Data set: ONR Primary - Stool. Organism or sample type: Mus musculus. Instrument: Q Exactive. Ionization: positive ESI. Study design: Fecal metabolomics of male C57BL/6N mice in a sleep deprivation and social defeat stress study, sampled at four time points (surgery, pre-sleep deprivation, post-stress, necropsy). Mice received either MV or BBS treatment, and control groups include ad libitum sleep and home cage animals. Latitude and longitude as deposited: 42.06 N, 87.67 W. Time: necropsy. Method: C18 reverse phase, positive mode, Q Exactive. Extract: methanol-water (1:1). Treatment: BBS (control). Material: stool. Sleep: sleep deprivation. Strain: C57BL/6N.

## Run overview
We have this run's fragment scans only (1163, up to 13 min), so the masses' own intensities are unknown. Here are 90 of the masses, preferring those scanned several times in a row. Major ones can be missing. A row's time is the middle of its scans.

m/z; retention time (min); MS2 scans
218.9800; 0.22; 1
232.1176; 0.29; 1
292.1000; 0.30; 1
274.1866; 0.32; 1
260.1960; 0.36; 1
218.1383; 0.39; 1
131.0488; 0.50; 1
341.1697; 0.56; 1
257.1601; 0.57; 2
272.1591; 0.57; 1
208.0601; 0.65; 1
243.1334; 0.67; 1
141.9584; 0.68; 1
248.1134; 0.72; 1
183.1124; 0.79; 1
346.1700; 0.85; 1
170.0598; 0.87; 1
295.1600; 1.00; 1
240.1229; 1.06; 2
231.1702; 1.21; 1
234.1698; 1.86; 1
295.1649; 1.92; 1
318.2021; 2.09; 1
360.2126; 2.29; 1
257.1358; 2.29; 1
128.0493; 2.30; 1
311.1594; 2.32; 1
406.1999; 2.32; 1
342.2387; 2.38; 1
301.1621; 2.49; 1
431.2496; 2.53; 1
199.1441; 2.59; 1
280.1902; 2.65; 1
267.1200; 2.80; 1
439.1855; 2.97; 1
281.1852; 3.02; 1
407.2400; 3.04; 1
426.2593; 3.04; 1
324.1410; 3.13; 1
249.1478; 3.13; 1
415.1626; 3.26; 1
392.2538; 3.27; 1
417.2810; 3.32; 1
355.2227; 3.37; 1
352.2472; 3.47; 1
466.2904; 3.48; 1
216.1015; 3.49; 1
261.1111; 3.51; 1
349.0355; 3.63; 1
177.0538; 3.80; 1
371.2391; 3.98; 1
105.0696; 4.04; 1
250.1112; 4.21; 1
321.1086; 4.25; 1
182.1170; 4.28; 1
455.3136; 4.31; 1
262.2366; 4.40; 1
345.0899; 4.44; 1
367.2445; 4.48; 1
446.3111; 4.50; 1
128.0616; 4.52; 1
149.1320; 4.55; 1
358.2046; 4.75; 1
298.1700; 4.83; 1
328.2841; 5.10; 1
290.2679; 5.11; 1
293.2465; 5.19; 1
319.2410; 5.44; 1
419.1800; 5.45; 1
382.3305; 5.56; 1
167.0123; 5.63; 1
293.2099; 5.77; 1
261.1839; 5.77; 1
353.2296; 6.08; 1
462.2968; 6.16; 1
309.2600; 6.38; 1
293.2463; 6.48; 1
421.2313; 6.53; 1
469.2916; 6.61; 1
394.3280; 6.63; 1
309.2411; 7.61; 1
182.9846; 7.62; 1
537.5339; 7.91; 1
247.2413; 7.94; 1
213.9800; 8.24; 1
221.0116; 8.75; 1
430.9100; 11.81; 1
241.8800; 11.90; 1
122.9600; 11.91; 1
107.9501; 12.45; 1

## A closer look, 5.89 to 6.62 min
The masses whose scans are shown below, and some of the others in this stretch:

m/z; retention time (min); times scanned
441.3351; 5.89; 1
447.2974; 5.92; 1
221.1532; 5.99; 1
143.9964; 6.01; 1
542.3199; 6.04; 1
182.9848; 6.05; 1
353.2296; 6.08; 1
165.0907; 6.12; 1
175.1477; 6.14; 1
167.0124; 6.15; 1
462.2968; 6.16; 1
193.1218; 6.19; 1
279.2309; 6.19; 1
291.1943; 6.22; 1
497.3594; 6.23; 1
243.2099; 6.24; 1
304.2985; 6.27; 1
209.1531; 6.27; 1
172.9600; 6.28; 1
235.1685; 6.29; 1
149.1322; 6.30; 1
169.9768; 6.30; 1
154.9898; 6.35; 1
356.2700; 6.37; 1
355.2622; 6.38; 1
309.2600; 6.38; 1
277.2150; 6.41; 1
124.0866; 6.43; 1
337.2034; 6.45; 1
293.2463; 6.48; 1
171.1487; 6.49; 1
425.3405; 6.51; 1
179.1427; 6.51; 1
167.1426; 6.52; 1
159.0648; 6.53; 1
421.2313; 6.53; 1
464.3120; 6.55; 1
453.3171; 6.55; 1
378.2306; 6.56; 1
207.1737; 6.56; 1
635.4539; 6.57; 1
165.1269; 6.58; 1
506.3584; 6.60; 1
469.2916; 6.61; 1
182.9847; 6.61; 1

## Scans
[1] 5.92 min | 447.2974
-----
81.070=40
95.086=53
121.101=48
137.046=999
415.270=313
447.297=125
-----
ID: Fragments with one fitting formula: 137.046 C5H5N4O+, 95.086 C7H11+.

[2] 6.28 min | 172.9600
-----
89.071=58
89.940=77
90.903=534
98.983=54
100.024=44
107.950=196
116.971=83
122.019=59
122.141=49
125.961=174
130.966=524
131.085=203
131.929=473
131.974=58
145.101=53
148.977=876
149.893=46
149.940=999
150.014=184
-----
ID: Reads as inorganic or metal-containing ion.

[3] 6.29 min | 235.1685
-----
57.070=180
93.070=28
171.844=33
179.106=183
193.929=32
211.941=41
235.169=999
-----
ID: Tentatively 3,5-Ditert-butyl-4-hydroxybenzaldehyde, CC(C)(C)c1cc(C=O)cc(C(C)(C)C)c1O (C15H22O2, [M+H]+).
Fragment ions: 235.169: precursor; 179.106: C11H15O2+; 93.070: C7H9+; 57.070: C4H9+
Possible structures for C15H22O2 [M+H]+ (probability): 3,5-Ditert-butyl-4-hydroxybenzaldehyde, CC(C)(C)c1cc(C=O)cc(C(C)(C)C)c1O 0.62; 3,5-Di-tert-butylsalicylaldehyde, CC(C)(C)c1cc(C=O)c(O)c(C(C)(C)C)c1 0.11; none of these 0.27

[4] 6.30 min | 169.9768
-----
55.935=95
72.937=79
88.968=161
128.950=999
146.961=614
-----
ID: Reads as inorganic or metal-containing ion.

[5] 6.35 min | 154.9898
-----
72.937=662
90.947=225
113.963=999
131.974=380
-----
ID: Reads as inorganic or metal-containing ion.

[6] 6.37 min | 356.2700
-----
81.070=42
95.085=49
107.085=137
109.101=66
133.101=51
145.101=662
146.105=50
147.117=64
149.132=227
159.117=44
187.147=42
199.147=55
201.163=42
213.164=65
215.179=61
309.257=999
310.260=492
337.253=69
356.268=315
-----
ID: Fragments with one fitting formula: 149.132 C11H17+, 147.117 C11H15+, 145.101 C11H13+, 133.101 C10H13+, 109.101 C8H13+, 107.085 C8H11+.

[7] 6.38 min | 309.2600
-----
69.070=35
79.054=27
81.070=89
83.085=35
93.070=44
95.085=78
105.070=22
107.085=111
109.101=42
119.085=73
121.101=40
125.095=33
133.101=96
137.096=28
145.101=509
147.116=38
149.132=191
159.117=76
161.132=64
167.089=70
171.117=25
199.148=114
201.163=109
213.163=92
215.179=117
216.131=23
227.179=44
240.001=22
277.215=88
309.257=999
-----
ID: Fragments with one fitting formula: 149.132 C11H17+, 121.101 C9H13+, 109.101 C8H13+, 107.085 C8H11+, 95.085 C7H11+, 93.070 C7H9+, 83.085 C6H11+, 81.070 C6H9+, 79.054 C6H7+, 69.070 C5H9+.

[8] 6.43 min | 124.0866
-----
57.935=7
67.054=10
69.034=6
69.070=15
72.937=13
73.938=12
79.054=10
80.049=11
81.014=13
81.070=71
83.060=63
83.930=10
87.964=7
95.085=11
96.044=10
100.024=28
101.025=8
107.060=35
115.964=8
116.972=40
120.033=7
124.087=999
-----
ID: The ion is C6H10N3+.

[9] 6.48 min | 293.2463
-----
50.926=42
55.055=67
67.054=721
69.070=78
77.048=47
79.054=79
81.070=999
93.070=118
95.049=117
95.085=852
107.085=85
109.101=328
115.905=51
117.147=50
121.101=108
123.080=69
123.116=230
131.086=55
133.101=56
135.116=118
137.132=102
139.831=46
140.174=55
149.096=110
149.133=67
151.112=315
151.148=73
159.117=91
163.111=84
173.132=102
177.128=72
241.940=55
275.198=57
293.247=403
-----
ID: Tentatively the lipid FA 18:3 methyl ester (C19H32O2, [M+H]+).
Fragment ions: 293.247: precursor; 177.128: C12H17O+; 163.111: C11H15O+; 159.117: C12H15+; 151.148: C11H19+; 151.112: C10H15O+; 149.133: C11H17+; 149.096: C10H13O+; 137.132: C10H17+; 135.116: C10H15+; 133.101: C10H13+; 131.086: C10H11+; 123.116: C9H15+; 123.080: C8H11O+; 121.101: C9H13+; 109.101: C8H13+; 107.085: C8H11+; 95.085: C7H11+; 95.049: C6H7O+; 93.070: C7H9+; 81.070: C6H9+; 79.054: C6H7+; 69.070: C5H9+; 67.054: C5H7+; 55.055: C4H7+

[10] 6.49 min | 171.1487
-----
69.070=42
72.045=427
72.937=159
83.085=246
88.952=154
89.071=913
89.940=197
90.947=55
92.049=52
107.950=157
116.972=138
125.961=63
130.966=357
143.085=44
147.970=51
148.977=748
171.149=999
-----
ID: Tentatively 3-Cyclohexyl-1,1-dimethylurea, CN(C)C(=O)NC1CCCCC1 (C9H18N2O, [M+H]+).

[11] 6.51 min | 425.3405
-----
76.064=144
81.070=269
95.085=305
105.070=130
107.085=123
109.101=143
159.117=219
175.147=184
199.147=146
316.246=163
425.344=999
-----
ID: Tentative composition C29H45O2+.
Fragment ions: 425.344: precursor; 199.147: C15H19+; 175.147: C13H19+; 159.117: C12H15+; 109.101: C8H13+; 107.085: C8H11+; 105.070: C8H9+; 95.085: C7H11+; 81.070: C6H9+
Possible structures for C29H44O2 [M+H]+ (probability): CC12CCC(O)CC1=CCC1C2CCC2(C)C(C(=O)CCC34CCC(CC3)C4)CCC12 0.12; none of these 0.88

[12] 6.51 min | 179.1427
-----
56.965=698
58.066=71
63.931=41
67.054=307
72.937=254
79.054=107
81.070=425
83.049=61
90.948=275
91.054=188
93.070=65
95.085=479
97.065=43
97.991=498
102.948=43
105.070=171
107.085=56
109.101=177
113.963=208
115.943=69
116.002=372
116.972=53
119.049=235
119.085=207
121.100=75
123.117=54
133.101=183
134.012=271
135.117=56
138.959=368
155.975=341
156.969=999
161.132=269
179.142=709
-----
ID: Tentative composition C12H19O+. Some main peaks are unassigned, so the spectrum may be mixed.

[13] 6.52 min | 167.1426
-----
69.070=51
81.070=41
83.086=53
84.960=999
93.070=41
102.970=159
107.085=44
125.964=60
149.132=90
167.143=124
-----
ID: The ion is C11H19O+. Some main peaks are unassigned, so the spectrum may be mixed.

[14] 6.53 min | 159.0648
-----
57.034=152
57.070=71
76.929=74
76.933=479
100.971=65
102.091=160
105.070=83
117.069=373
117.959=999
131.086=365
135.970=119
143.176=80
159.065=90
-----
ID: Reads as inorganic or metal-containing ion. This scan alone may not settle the call.

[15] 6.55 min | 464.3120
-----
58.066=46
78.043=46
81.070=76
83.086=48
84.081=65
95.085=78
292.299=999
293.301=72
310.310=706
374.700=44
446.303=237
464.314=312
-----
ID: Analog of LPE O-16:1; mass difference +26.0157, +C2H2. 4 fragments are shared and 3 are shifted. Likely C23H46NO6P, observed as [M+H]+. Reads as C2H2 more (two carbons and a double bond). The scaffold is a hypothesis.
Fragment ions: 464.314: precursor; 446.303: C23H45NO5P+; 310.310: C20H40NO+; 292.299: C20H38N+; 95.085: C7H11+; 84.081: C5H10N+; 83.086: C6H11+; 81.070: C6H9+

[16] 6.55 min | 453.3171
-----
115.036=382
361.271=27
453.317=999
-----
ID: The ion is C24H46NaO6+. This scan alone may not settle the call.
Fragment ions: 453.317: precursor; 361.271: C21H38NaO3+; 115.036: C3H8NaO3+

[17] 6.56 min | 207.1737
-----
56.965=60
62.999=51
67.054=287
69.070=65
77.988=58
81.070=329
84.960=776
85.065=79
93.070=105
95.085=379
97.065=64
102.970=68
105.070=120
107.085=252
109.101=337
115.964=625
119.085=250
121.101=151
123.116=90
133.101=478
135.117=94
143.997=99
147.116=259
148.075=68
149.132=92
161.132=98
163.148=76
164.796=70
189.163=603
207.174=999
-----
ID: The ion is C14H23O+.
Fragment ions: 207.174: precursor; 189.163: C14H21+; 163.148: C12H19+; 161.132: C12H17+; 149.132: C11H17+; 147.116: C11H15+; 135.117: C10H15+; 133.101: C10H13+; 123.116: C9H15+; 121.101: C9H13+; 119.085: C9H11+; 109.101: C8H13+; 107.085: C8H11+; 105.070: C8H9+; 97.065: C6H9O+; 95.085: C7H11+; 93.070: C7H9+; 85.065: C5H9O+; 81.070: C6H9+; 69.070: C5H9+; 67.054: C5H7+

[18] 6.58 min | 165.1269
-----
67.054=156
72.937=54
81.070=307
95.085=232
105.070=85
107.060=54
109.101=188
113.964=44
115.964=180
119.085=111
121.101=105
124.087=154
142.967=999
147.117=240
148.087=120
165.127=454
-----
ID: The ion is C11H17O+.

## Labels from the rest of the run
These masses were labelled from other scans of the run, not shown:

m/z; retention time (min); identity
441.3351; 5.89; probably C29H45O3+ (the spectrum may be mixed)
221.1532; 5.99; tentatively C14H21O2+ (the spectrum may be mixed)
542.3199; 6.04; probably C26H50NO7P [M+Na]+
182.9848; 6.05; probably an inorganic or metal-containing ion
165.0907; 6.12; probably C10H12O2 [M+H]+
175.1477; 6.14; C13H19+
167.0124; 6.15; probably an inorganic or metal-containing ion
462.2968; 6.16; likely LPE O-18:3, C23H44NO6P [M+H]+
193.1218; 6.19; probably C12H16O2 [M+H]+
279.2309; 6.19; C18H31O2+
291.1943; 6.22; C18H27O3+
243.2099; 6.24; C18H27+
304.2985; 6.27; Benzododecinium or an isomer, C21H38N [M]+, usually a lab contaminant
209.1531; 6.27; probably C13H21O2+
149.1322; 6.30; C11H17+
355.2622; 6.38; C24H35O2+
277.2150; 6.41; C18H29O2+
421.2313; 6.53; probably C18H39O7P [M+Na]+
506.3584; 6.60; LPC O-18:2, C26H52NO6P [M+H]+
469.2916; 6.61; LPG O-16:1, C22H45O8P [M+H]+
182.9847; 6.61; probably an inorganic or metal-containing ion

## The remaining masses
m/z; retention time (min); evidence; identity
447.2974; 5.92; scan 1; unlabelled
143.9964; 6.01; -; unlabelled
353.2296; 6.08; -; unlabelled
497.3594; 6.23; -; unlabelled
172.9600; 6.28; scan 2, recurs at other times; probably an inorganic or metal-containing ion (perhaps background, or a peak's tail)
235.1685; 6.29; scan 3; tentatively 3,5-Ditert-butyl-4-hydroxybenzaldehyde, C15H22O2 [M+H]+, usually a lab contaminant
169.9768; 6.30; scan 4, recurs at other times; probably an inorganic or metal-containing ion (perhaps background, or a peak's tail)
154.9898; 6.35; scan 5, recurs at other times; probably an inorganic or metal-containing ion (perhaps background, or a peak's tail)
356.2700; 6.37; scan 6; unlabelled
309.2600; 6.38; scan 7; unlabelled
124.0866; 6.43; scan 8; probably C6H10N3+
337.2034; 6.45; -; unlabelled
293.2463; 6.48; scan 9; tentatively FA 18:3 methyl ester, C19H32O2 [M+H]+
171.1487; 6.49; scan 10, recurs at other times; tentatively 3-Cyclohexyl-1,1-dimethylurea, C9H18N2O [M+H]+ (perhaps background, or a peak's tail)
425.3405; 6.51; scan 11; tentatively C29H45O2+
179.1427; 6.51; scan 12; tentatively C12H19O+ (the spectrum may be mixed)
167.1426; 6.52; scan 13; probably C11H19O+ (the spectrum may be mixed)
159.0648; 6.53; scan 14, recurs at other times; probably an inorganic or metal-containing ion (perhaps background, or a peak's tail)
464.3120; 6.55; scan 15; probably C23H46NO6P [M+H]+
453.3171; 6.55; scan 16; probably C24H46NaO6+
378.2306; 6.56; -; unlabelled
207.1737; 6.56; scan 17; C14H23O+
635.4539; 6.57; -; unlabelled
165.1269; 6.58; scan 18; probably C11H17O+